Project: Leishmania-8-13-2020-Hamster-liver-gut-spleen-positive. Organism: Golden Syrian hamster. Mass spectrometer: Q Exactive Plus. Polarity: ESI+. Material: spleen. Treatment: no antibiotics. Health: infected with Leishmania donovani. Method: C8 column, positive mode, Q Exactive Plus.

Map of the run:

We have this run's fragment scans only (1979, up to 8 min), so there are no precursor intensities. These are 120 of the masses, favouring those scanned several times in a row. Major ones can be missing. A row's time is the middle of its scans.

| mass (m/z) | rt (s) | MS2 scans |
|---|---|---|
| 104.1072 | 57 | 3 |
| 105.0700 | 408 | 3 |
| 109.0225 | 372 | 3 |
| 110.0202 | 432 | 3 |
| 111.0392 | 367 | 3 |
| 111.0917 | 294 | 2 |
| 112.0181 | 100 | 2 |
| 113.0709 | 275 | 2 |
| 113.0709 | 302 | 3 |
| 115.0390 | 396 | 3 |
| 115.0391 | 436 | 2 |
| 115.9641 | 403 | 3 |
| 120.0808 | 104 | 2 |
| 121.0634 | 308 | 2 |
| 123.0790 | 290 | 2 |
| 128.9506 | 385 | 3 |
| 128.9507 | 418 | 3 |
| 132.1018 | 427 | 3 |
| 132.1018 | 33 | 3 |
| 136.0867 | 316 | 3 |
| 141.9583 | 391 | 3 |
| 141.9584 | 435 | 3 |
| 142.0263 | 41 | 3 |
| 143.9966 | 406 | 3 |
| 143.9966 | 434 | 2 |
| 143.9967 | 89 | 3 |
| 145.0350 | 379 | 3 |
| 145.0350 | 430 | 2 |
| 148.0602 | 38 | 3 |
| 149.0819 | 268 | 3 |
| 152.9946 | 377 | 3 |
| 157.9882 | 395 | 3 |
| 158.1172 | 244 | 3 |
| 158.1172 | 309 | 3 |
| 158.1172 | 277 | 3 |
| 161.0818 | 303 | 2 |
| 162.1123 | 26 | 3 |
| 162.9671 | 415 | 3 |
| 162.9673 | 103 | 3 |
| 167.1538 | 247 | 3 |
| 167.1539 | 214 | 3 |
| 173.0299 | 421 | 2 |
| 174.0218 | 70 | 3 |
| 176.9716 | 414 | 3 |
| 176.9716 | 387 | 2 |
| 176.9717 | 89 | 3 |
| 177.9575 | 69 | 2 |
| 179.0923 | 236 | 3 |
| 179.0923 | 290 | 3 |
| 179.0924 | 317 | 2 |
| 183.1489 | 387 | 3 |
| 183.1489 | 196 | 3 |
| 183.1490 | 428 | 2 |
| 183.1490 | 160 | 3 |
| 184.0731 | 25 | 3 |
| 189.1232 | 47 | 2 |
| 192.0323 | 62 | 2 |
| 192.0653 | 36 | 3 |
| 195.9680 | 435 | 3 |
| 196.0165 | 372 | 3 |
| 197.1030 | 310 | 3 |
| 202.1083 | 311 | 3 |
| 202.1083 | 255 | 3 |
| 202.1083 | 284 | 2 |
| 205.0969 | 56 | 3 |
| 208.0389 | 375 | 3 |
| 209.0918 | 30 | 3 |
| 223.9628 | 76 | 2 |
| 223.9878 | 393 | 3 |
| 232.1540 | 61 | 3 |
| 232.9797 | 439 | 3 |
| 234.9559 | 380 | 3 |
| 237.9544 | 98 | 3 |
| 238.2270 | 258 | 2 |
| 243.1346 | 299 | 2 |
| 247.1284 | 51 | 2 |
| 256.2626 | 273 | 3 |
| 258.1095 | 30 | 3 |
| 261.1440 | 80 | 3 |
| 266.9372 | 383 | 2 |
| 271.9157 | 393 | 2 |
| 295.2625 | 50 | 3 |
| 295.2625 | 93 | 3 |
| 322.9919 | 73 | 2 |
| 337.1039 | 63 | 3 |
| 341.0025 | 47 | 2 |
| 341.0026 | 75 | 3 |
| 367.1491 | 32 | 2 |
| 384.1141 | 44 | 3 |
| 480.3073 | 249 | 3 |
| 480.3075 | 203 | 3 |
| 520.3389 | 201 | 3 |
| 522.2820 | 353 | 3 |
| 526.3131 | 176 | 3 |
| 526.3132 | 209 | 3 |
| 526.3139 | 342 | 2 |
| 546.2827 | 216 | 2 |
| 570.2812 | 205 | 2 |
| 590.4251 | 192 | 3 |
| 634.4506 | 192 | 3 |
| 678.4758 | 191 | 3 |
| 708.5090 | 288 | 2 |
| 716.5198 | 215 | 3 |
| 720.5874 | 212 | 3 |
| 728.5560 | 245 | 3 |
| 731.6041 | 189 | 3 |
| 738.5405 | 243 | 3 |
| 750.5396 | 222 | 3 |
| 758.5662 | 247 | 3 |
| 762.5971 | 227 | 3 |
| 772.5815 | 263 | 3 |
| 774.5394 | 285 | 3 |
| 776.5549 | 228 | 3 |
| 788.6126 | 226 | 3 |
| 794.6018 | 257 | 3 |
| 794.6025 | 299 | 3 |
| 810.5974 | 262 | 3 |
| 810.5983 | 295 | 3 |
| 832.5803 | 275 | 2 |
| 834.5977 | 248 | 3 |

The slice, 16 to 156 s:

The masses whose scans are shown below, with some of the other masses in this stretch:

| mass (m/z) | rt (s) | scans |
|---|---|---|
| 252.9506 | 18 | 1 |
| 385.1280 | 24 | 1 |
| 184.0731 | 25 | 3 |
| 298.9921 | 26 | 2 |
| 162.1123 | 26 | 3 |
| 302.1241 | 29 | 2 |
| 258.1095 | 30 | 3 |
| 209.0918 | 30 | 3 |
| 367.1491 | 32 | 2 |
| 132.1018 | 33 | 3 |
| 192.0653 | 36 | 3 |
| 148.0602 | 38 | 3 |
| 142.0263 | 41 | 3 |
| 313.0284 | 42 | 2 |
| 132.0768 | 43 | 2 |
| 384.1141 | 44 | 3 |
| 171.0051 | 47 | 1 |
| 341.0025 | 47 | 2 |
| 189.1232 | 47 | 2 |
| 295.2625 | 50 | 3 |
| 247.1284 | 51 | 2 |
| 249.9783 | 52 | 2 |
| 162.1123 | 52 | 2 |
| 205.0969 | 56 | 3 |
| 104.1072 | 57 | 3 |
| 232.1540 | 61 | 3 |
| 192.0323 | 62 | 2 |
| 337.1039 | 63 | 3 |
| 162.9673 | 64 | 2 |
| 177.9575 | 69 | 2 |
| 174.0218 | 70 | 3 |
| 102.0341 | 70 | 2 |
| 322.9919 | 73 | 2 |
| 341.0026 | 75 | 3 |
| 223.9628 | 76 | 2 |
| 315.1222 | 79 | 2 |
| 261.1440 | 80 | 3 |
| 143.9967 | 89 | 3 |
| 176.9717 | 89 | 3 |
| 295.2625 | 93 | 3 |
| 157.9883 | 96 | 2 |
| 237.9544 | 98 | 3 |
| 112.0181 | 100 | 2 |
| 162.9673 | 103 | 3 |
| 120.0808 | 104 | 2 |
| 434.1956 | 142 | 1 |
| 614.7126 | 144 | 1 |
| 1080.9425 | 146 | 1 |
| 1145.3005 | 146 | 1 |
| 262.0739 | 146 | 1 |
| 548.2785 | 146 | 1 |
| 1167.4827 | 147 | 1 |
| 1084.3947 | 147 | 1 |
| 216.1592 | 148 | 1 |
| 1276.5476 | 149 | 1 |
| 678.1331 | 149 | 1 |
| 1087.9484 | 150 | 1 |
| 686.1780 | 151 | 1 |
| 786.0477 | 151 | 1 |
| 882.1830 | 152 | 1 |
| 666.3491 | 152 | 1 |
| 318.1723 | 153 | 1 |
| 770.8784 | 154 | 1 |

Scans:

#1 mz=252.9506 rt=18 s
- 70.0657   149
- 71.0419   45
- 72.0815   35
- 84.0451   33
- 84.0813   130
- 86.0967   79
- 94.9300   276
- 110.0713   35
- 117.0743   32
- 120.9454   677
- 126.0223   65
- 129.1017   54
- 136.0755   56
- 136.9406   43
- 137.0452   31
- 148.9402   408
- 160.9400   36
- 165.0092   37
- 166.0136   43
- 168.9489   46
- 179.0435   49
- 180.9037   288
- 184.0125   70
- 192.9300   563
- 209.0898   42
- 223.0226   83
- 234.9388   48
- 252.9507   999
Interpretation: Likely inorganic or metal-containing ion.

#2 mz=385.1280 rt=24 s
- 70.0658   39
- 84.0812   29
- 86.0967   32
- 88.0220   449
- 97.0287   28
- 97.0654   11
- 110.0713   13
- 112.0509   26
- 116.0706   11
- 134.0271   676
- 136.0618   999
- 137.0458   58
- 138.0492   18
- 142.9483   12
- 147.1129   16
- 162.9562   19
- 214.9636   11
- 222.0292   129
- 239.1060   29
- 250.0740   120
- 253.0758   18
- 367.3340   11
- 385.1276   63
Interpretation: [M+H]+ of C14H20N6O5S, probably S-adenosylhomocysteine, Nc1ncnc2c1ncn2C1OC(CSCCC(N)C(=O)O)C(O)C1O. Likely class: 5'-deoxyribonucleosides.
Chance of each structure for C14H20N6O5S [M+H]+: 0.90 S-adenosylhomocysteine, Nc1ncnc2c1ncn2C1OC(CSCCC(N)C(=O)O)C(O)C1O; 0.10 other
Assigned peaks: 385.1276 C14H21N6O5S+ precursor; 134.0271 C4H8NO2S+ (*SCCC(N)C(=O)O); 88.0220 C3H6NS+

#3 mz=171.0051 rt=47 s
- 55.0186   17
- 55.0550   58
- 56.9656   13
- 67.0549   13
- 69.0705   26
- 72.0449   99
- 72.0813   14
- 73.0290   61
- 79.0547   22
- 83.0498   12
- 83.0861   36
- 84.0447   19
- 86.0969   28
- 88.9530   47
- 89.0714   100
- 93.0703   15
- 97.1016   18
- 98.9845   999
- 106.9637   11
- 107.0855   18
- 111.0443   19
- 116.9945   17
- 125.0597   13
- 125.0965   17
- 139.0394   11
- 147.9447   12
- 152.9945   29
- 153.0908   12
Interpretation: Likely formula C3H7O6P ([M+H]+, ion C3H8O6P+).
Chance of each structure for C3H7O6P [M+H]+: 0.34 Dihydroxyacetone phosphate, O=C(CO)COP(=O)(O)O; 0.66 other
Assigned peaks: 98.9845 H4O4P+ loss of C3H4O2; 73.0290 C3H5O2+ loss of H3PO4

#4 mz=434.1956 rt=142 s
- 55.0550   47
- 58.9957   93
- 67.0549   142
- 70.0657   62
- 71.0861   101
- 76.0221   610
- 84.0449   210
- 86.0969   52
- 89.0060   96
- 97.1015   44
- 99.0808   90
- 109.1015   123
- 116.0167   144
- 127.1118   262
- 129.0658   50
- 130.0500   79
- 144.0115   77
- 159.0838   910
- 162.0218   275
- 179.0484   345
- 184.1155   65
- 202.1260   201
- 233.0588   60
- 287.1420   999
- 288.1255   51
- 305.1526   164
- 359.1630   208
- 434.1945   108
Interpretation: Likely formula C18H31N3O7S ([M+H]+, ion C18H32N3O7S+). Likely class: Carboxylic acids and derivatives.
Chance of each structure for C18H31N3O7S [M+H]+: 0.21 CCCCCC(=O)CCSCC(NC(=O)CCC(N)C(=O)O)C(=O)NCC(=O)O (in silico); 0.79 other
Assigned peaks: 434.1945 C18H32N3O7S+ precursor; 359.1630 C16H27N2O5S+ loss of C2H5NO2; 305.1526 C13H25N2O4S+; 287.1420 C13H23N2O3S+; 202.1260 C10H20NOS+; 184.1155 C10H18NS+; 179.0484 C5H11N2O3S+; 162.0218 C5H8NO3S+; 159.0838 C8H15OS+; 144.0115 C5H6NO2S+; 130.0500 C5H8NO3+; 129.0658 C5H9N2O2+; 127.1118 C8H15O+; 116.0167 C4H6NOS+; 109.1015 C8H13+; 99.0808 C6H11O+; 97.1015 C7H13+; 89.0060 C3H5OS+; 86.0969 C5H12N+; 84.0449 C4H6NO+; 76.0221 C2H6NS+; 71.0861 C5H11+; 70.0657 C4H8N+; 67.0549 C5H7+; 58.9957 C2H3S+; 55.0550 C4H7+

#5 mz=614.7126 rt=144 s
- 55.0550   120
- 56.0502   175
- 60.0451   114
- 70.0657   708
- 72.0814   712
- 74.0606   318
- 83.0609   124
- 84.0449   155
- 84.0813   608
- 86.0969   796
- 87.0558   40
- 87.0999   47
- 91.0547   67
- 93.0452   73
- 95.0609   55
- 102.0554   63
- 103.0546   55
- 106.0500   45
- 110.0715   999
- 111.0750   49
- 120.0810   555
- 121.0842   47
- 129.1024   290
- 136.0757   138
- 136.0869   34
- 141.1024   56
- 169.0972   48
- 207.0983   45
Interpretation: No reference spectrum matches. No confident formula. Small ions: 120.0810 C8H10N+, 110.0715 C5H8N3+, 103.0546 C8H7+, 102.0554 C4H8NO2+, 95.0609 C5H7N2+, 93.0452 C5H5N2+, 91.0547 C7H7+, 86.0969 C5H12N+, 84.0813 C5H10N+, 84.0449 C4H6NO+, 83.0609 C4H7N2+, 74.0606 C3H8NO+, 72.0814 C4H10N+, 70.0657 C4H8N+, 60.0451 C2H6NO+, 56.0502 C3H6N+, 55.0550 C4H7+. Possible markers: 120.0810 (phenylalanine immonium), 110.0715 (histidine immonium), 86.0969 (leucine or isoleucine immonium).

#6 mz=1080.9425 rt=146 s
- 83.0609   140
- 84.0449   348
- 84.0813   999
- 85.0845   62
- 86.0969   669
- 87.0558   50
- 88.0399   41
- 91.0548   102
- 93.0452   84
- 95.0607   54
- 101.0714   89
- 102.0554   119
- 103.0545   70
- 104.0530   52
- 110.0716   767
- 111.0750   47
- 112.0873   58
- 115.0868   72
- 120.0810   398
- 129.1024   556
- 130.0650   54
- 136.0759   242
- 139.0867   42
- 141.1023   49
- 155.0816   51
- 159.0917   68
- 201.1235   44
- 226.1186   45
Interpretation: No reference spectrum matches. No confident formula. Small ions: 159.0917 C10H11N2+, 130.0650 C9H8N+, 120.0810 C8H10N+, 115.0868 C5H11N2O+, 112.0873 C5H10N3+, 110.0716 C5H8N3+, 103.0545 C8H7+, 102.0554 C4H8NO2+, 101.0714 C4H9N2O+, 95.0607 C5H7N2+, 93.0452 C5H5N2+, 91.0548 C7H7+, 86.0969 C5H12N+, 84.0813 C5H10N+, 84.0449 C4H6NO+, 83.0609 C4H7N2+. Possible markers: 120.0810 (phenylalanine immonium), 110.0716 (histidine immonium), 86.0969 (leucine or isoleucine immonium).

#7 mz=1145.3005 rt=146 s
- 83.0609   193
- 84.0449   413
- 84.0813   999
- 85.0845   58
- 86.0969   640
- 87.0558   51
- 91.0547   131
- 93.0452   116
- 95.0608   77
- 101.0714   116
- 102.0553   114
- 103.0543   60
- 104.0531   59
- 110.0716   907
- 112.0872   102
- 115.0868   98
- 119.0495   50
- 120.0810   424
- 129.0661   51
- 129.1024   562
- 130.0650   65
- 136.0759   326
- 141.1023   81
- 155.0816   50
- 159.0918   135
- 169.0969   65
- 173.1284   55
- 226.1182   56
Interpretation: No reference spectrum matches. No confident formula. Small ions: 159.0918 C10H11N2+, 130.0650 C9H8N+, 129.0661 C5H9N2O2+, 120.0810 C8H10N+, 115.0868 C5H11N2O+, 112.0872 C5H10N3+, 110.0716 C5H8N3+, 103.0543 C8H7+, 102.0553 C4H8NO2+, 101.0714 C4H9N2O+, 95.0608 C5H7N2+, 93.0452 C5H5N2+, 91.0547 C7H7+, 87.0558 C3H7N2O+, 86.0969 C5H12N+, 84.0813 C5H10N+, 84.0449 C4H6NO+, 83.0609 C4H7N2+. Possible markers: 120.0810 (phenylalanine immonium), 110.0716 (histidine immonium), 86.0969 (leucine or isoleucine immonium).

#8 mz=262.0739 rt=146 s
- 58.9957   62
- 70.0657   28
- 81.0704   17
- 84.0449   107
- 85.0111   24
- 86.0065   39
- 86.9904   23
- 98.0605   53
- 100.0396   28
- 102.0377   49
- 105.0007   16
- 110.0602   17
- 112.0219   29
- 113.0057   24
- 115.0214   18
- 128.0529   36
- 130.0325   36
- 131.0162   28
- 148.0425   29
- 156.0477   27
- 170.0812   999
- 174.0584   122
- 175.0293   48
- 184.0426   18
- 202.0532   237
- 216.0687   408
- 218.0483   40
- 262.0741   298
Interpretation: Composition C10H16NO5S+; not identified further.
Chance of each structure for C10H17NO6S [M+H-H2O]+: 0.06 O=C(O)CCCC(NC(CCS)C(=O)O)C(=O)O; 0.04 CSCCC(NC(CCC(=O)O)C(=O)O)C(=O)O; 0.90 other
Assigned peaks: 262.0741 C10H16NO5S+ precursor; 218.0483 C8H12NO4S+ loss of C2H4O; 216.0687 C9H14NO3S+ loss of CH2O2; 202.0532 C8H12NO3S+ loss of C2H4O2; 174.0584 C7H12NO2S+ loss of C3H4O3; 170.0812 C8H12NO3+ loss of C2H4O2S; 102.0377 C4H8NS+; 98.0605 C5H8NO+; 84.0449 C4H6NO+; 58.9957 C2H3S+

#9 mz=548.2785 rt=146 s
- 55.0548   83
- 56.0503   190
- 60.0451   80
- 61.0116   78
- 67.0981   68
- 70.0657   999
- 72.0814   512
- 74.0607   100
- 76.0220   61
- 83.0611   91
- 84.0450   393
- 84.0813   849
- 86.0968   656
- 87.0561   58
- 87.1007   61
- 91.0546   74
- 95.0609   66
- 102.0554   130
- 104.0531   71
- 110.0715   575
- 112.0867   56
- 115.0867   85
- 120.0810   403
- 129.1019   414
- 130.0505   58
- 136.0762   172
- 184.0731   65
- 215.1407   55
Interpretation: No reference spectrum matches. No confident formula. Small ions: 136.0762 C8H10NO+, 130.0505 C5H8NO3+, 120.0810 C8H10N+, 115.0867 C5H11N2O+, 112.0867 C5H10N3+, 110.0715 C5H8N3+, 102.0554 C4H8NO2+, 95.0609 C5H7N2+, 91.0546 C7H7+, 87.0561 C3H7N2O+, 86.0968 C5H12N+, 84.0813 C5H10N+, 84.0450 C4H6NO+, 83.0611 C4H7N2+, 74.0607 C3H8NO+, 72.0814 C4H10N+, 70.0657 C4H8N+, 60.0451 C2H6NO+, 56.0503 C3H6N+, 55.0548 C4H7+. Possible markers: 136.0762 (tyrosine immonium), 120.0810 (phenylalanine immonium), 110.0715 (histidine immonium).

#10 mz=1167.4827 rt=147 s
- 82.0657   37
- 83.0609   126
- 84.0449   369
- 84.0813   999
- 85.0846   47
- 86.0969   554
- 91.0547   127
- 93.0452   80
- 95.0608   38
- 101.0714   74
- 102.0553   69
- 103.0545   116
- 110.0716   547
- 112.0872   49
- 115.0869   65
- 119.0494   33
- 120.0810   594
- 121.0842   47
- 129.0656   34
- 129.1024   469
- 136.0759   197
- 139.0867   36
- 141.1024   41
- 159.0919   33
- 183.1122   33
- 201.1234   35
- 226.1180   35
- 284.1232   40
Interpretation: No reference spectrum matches. No confident formula. Small ions: 120.0810 C8H10N+, 115.0869 C5H11N2O+, 110.0716 C5H8N3+, 103.0545 C8H7+, 102.0553 C4H8NO2+, 101.0714 C4H9N2O+, 93.0452 C5H5N2+, 91.0547 C7H7+, 86.0969 C5H12N+, 84.0813 C5H10N+, 84.0449 C4H6NO+, 83.0609 C4H7N2+. Possible markers: 120.0810 (phenylalanine immonium), 110.0716 (histidine immonium), 86.0969 (leucine or isoleucine immonium).

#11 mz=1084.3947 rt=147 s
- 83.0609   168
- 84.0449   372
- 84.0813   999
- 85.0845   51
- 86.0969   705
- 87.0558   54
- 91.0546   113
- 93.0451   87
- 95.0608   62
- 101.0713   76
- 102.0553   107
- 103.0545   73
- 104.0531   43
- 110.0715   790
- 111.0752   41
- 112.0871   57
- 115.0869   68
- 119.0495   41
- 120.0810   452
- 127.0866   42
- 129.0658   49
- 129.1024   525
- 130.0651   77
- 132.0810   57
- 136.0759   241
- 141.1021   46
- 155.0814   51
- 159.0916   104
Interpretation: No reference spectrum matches. No confident formula. Small ions: 159.0916 C10H11N2+, 132.0810 C9H10N+, 130.0651 C9H8N+, 120.0810 C8H10N+, 115.0869 C5H11N2O+, 112.0871 C5H10N3+, 110.0715 C5H8N3+, 103.0545 C8H7+, 102.0553 C4H8NO2+, 101.0713 C4H9N2O+, 95.0608 C5H7N2+, 93.0451 C5H5N2+, 91.0546 C7H7+, 87.0558 C3H7N2O+, 86.0969 C5H12N+, 84.0813 C5H10N+, 84.0449 C4H6NO+, 83.0609 C4H7N2+. Possible markers: 120.0810 (phenylalanine immonium), 110.0715 (histidine immonium), 86.0969 (leucine or isoleucine immonium).

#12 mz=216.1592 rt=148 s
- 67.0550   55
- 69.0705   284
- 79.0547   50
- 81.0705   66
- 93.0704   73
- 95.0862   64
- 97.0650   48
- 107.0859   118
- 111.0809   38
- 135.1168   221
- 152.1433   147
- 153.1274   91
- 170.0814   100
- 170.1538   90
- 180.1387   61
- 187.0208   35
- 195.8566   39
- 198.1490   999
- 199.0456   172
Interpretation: Likely formula C11H21NO3 ([M+H]+, ion C11H22NO3+).
Assigned peaks: 198.1490 C11H20NO2+ loss of H2O; 180.1387 C11H18NO+ loss of 2 H2O; 170.1538 C10H20NO+ loss of CH2O2; 153.1274 C10H17O+ loss of CH5NO2; 152.1433 C10H18N+ loss of CH2O2 + H2O; 135.1168 C10H15+; 107.0859 C8H11+; 97.0650 C6H9O+; 95.0862 C7H11+; 93.0704 C7H9+; 81.0705 C6H9+; 79.0547 C6H7+; 69.0705 C5H9+; 67.0550 C5H7+

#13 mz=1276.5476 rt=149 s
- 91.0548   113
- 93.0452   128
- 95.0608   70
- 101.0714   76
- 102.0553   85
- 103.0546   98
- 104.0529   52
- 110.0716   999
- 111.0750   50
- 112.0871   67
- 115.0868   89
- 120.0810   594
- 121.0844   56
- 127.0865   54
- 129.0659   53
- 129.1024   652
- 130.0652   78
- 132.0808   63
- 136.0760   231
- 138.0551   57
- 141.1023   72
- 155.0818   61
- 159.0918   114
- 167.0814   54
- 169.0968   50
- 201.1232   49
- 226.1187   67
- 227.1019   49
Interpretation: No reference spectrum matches. No confident formula. Small ions: 159.0918 C10H11N2+, 155.0818 C7H11N2O2+, 136.0760 C8H10NO+, 132.0808 C9H10N+, 130.0652 C9H8N+, 129.0659 C5H9N2O2+, 120.0810 C8H10N+, 115.0868 C5H11N2O+, 112.0871 C5H10N3+, 110.0716 C5H8N3+, 103.0546 C8H7+, 102.0553 C4H8NO2+, 101.0714 C4H9N2O+, 95.0608 C5H7N2+, 93.0452 C5H5N2+, 91.0548 C7H7+. Possible markers: 136.0760 (tyrosine immonium), 120.0810 (phenylalanine immonium), 110.0716 (histidine immonium).

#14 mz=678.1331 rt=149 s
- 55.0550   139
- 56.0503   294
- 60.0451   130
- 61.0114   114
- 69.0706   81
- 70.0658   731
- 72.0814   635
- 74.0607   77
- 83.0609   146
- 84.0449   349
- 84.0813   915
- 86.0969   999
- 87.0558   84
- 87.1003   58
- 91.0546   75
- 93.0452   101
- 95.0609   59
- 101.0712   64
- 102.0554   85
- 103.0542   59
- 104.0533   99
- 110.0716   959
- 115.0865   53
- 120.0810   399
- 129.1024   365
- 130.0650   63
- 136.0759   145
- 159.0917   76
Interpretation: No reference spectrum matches. Candidate ion formulas, none certain: C35H24N3O12+, score 0.14. Small ions: 159.0917 C10H11N2+, 130.0650 C9H8N+, 120.0810 C8H10N+, 115.0865 C5H11N2O+, 110.0716 C5H8N3+, 103.0542 C8H7+, 102.0554 C4H8NO2+, 101.0712 C4H9N2O+, 95.0609 C5H7N2+, 93.0452 C5H5N2+, 91.0546 C7H7+, 87.0558 C3H7N2O+, 86.0969 C5H12N+, 84.0813 C5H10N+, 84.0449 C4H6NO+, 83.0609 C4H7N2+, 74.0607 C3H8NO+, 72.0814 C4H10N+, 70.0658 C4H8N+, 69.0706 C5H9+, 60.0451 C2H6NO+, 56.0503 C3H6N+, 55.0550 C4H7+. Possible markers: 120.0810 (phenylalanine immonium), 110.0716 (histidine immonium), 86.0969 (leucine or isoleucine immonium).

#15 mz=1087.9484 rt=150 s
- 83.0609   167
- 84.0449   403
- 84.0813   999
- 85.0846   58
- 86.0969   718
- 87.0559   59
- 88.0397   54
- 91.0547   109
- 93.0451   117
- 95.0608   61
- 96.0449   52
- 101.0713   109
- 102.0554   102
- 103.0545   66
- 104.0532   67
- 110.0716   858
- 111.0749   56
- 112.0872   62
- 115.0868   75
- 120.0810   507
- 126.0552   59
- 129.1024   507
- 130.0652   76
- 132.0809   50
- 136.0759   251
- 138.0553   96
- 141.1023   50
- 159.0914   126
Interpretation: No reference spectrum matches. No confident formula. Small ions: 159.0914 C10H11N2+, 138.0553 C7H8NO2+, 136.0759 C8H10NO+, 130.0652 C9H8N+, 126.0552 C6H8NO2+, 120.0810 C8H10N+, 115.0868 C5H11N2O+, 112.0872 C5H10N3+, 110.0716 C5H8N3+, 103.0545 C8H7+, 102.0554 C4H8NO2+, 101.0713 C4H9N2O+, 96.0449 C5H6NO+, 95.0608 C5H7N2+, 93.0451 C5H5N2+, 91.0547 C7H7+, 88.0397 C3H6NO2+, 87.0559 C3H7N2O+, 86.0969 C5H12N+, 84.0813 C5H10N+, 84.0449 C4H6NO+, 83.0609 C4H7N2+. Possible markers: 136.0759 (tyrosine immonium), 120.0810 (phenylalanine immonium), 110.0716 (histidine immonium).

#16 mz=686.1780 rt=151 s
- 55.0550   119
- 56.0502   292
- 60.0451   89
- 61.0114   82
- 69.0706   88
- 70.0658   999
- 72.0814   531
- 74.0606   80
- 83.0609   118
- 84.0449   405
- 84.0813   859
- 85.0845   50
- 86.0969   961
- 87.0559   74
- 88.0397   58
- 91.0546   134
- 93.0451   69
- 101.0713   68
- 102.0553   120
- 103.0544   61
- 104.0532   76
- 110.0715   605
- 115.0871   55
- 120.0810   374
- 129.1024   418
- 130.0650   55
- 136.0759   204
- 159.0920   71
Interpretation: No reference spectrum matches. No confident formula. Small ions: 159.0920 C10H11N2+, 130.0650 C9H8N+, 120.0810 C8H10N+, 115.0871 C5H11N2O+, 110.0715 C5H8N3+, 103.0544 C8H7+, 102.0553 C4H8NO2+, 101.0713 C4H9N2O+, 93.0451 C5H5N2+, 91.0546 C7H7+, 88.0397 C3H6NO2+, 87.0559 C3H7N2O+, 86.0969 C5H12N+, 84.0813 C5H10N+, 84.0449 C4H6NO+, 83.0609 C4H7N2+, 74.0606 C3H8NO+, 72.0814 C4H10N+, 70.0658 C4H8N+, 69.0706 C5H9+, 60.0451 C2H6NO+, 56.0502 C3H6N+, 55.0550 C4H7+. Possible markers: 120.0810 (phenylalanine immonium), 110.0715 (histidine immonium), 86.0969 (leucine or isoleucine immonium).

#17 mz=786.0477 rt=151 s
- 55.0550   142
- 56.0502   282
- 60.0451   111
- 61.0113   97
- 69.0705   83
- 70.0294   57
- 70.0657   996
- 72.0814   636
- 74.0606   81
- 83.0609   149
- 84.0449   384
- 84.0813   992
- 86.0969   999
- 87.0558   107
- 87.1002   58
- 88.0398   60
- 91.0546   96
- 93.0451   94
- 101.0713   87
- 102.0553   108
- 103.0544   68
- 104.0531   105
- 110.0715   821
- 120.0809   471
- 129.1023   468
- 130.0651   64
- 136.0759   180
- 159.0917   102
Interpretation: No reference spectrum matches. No confident formula. Small ions: 159.0917 C10H11N2+, 130.0651 C9H8N+, 120.0809 C8H10N+, 110.0715 C5H8N3+, 103.0544 C8H7+, 102.0553 C4H8NO2+, 101.0713 C4H9N2O+, 93.0451 C5H5N2+, 91.0546 C7H7+, 88.0398 C3H6NO2+, 87.0558 C3H7N2O+, 86.0969 C5H12N+, 84.0813 C5H10N+, 84.0449 C4H6NO+, 83.0609 C4H7N2+, 74.0606 C3H8NO+, 72.0814 C4H10N+, 70.0657 C4H8N+, 70.0294 C3H4NO+, 69.0705 C5H9+, 60.0451 C2H6NO+, 56.0502 C3H6N+, 55.0550 C4H7+. Possible markers: 120.0809 (phenylalanine immonium), 110.0715 (histidine immonium), 86.0969 (leucine or isoleucine immonium).

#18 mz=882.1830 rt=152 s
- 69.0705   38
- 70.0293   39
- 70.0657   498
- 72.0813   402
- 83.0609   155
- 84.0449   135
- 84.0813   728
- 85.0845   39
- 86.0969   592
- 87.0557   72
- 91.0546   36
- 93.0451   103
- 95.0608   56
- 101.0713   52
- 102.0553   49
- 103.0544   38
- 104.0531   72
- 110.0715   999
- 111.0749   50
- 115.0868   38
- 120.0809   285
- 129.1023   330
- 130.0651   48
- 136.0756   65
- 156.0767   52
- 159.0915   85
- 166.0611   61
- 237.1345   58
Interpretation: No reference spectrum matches. No confident formula. Small ions: 159.0915 C10H11N2+, 156.0767 C6H10N3O2+, 120.0809 C8H10N+, 110.0715 C5H8N3+, 101.0713 C4H9N2O+, 95.0608 C5H7N2+, 93.0451 C5H5N2+, 87.0557 C3H7N2O+, 86.0969 C5H12N+, 84.0813 C5H10N+, 84.0449 C4H6NO+, 83.0609 C4H7N2+, 72.0813 C4H10N+, 70.0657 C4H8N+. Possible markers: 120.0809 (phenylalanine immonium), 110.0715 (histidine immonium), 86.0969 (leucine or isoleucine immonium).

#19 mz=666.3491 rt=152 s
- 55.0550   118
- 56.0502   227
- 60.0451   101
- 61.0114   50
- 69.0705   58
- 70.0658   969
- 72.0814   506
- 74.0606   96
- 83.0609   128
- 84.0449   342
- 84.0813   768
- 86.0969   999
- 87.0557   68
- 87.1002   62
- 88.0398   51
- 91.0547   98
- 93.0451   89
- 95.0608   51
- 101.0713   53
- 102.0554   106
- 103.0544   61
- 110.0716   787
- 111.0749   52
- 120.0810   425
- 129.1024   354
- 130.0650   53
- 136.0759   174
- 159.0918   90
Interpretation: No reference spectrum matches. No confident formula. Small ions: 159.0918 C10H11N2+, 130.0650 C9H8N+, 120.0810 C8H10N+, 110.0716 C5H8N3+, 103.0544 C8H7+, 102.0554 C4H8NO2+, 101.0713 C4H9N2O+, 95.0608 C5H7N2+, 93.0451 C5H5N2+, 91.0547 C7H7+, 88.0398 C3H6NO2+, 87.0557 C3H7N2O+, 86.0969 C5H12N+, 84.0813 C5H10N+, 84.0449 C4H6NO+, 83.0609 C4H7N2+, 74.0606 C3H8NO+, 72.0814 C4H10N+, 70.0658 C4H8N+, 69.0705 C5H9+, 60.0451 C2H6NO+, 56.0502 C3H6N+, 55.0550 C4H7+. Possible markers: 120.0810 (phenylalanine immonium), 110.0716 (histidine immonium), 86.0969 (leucine or isoleucine immonium).

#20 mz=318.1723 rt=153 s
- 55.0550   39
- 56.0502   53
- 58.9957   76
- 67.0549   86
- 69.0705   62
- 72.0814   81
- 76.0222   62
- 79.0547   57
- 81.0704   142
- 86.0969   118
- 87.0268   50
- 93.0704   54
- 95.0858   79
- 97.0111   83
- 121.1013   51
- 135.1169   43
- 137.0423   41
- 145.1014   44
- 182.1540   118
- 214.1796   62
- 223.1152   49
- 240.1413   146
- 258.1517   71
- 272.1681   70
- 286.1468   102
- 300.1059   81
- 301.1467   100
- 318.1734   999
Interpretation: Likely formula C15H27NO4S ([M+H]+, ion C15H28NO4S+).
Chance of each structure for C15H27NO4S [M+H]+: 0.19 COC(=O)CCCCCCCCCC1NC(C(=O)O)CS1 (in silico); 0.03 O=C(O)CCCCCCCCCCC1NC(C(=O)O)CS1 (in silico); 0.78 other
Assigned peaks: 318.1734 C15H28NO4S+ precursor; 301.1467 C15H25O4S+ loss of NH3; 286.1468 C14H24NO3S+ loss of CH4O; 272.1681 C14H26NO2S+ loss of CH2O2; 258.1517 C13H24NO2S+ loss of C2H4O2; 240.1413 C13H22NOS+ loss of C2H6O3; 223.1152 C13H19OS+; 214.1796 C12H24NO2+; 182.1540 C11H20NO+; 145.1014 C11H13+; 137.0423 C8H9S+; 135.1169 C10H15+; 121.1013 C9H13+; 97.0111 C5H5S+; 95.0858 C7H11+; 93.0704 C7H9+; 87.0268 C4H7S+; 86.0969 C5H12N+; 81.0704 C6H9+; 79.0547 C6H7+; 76.0222 C2H6NS+; 72.0814 C4H10N+; 69.0705 C5H9+; 67.0549 C5H7+; 58.9957 C2H3S+; 56.0502 C3H6N+; 55.0550 C4H7+

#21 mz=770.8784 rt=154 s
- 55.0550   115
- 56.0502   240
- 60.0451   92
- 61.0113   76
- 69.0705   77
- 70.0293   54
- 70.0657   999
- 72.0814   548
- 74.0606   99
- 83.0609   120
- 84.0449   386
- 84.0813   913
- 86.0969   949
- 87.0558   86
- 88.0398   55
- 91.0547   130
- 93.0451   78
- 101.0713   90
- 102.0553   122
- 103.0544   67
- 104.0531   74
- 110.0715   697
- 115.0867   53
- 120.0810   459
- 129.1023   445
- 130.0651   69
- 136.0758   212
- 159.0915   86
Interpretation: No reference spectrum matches. No confident formula. Small ions: 159.0915 C10H11N2+, 130.0651 C9H8N+, 120.0810 C8H10N+, 115.0867 C5H11N2O+, 110.0715 C5H8N3+, 103.0544 C8H7+, 102.0553 C4H8NO2+, 101.0713 C4H9N2O+, 93.0451 C5H5N2+, 91.0547 C7H7+, 88.0398 C3H6NO2+, 87.0558 C3H7N2O+, 86.0969 C5H12N+, 84.0813 C5H10N+, 84.0449 C4H6NO+, 83.0609 C4H7N2+, 74.0606 C3H8NO+, 72.0814 C4H10N+, 70.0657 C4H8N+, 70.0293 C3H4NO+, 69.0705 C5H9+, 60.0451 C2H6NO+, 56.0502 C3H6N+, 55.0550 C4H7+. Possible markers: 120.0810 (phenylalanine immonium), 110.0715 (histidine immonium), 86.0969 (leucine or isoleucine immonium).

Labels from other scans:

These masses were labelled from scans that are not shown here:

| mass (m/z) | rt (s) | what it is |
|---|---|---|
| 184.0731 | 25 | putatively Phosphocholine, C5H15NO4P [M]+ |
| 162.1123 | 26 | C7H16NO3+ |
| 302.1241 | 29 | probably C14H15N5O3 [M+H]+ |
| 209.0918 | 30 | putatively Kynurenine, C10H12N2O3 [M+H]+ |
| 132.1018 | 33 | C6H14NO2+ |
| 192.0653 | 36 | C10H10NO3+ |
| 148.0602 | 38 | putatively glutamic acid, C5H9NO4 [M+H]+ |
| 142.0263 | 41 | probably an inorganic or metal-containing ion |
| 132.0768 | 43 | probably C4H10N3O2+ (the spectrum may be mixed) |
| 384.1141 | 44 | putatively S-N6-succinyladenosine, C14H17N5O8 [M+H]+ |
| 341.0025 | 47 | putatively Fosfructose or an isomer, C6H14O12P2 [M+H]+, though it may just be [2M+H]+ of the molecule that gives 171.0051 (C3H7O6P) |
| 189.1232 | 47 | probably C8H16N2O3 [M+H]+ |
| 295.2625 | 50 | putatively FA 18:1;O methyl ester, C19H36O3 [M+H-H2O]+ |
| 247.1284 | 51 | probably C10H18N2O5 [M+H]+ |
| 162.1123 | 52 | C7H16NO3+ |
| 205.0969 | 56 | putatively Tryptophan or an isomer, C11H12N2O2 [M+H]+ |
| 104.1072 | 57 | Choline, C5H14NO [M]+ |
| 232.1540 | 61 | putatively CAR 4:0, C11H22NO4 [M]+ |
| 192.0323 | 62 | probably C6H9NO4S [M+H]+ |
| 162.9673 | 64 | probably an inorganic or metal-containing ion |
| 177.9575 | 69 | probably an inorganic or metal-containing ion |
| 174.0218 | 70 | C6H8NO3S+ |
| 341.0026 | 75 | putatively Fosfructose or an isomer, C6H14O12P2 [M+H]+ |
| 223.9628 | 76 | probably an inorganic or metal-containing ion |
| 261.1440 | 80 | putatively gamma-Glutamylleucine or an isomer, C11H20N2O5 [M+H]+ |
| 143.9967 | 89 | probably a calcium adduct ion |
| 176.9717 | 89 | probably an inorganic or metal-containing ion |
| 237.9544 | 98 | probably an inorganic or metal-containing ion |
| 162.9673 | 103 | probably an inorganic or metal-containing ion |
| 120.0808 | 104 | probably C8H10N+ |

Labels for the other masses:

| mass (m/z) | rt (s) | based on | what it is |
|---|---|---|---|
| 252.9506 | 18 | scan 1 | probably an inorganic or metal-containing ion |
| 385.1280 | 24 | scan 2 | likely S-adenosylhomocysteine, C14H20N6O5S [M+H]+ |
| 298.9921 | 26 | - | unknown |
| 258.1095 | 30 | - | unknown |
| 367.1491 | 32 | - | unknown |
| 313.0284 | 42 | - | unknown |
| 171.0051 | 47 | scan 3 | probably C3H7O6P [M+H]+ |
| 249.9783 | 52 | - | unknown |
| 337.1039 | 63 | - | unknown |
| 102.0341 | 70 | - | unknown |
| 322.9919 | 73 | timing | probably [M+H-H2O]+ of the molecule that gives 341.0026 (putatively Fosfructose or an isomer) |
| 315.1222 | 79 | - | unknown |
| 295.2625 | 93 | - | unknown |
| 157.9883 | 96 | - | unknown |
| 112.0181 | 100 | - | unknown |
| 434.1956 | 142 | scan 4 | probably C18H31N3O7S [M+H]+ |
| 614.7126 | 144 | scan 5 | unknown |
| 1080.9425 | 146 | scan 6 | unknown |
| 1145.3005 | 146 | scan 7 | unknown |
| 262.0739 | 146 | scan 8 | C10H16NO5S+ |
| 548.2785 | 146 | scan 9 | unknown |
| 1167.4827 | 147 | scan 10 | unknown |
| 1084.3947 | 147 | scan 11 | unknown |
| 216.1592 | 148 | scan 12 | probably C11H21NO3 [M+H]+ |
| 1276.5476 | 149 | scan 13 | unknown |
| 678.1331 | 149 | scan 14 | unknown |
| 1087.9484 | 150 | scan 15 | unknown |
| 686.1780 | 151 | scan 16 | unknown |
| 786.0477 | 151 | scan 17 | unknown |
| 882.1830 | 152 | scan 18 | unknown |
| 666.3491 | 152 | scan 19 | unknown |
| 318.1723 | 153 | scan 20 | probably C15H27NO4S [M+H]+ |
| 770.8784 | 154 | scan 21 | unknown |

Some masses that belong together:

- At 75 s, 2 masses probably come from one molecule, putatively Fosfructose or an isomer (C6H14O12P2): 341.0026 [M+H]+ and 322.9919 [M+H-H2O]+.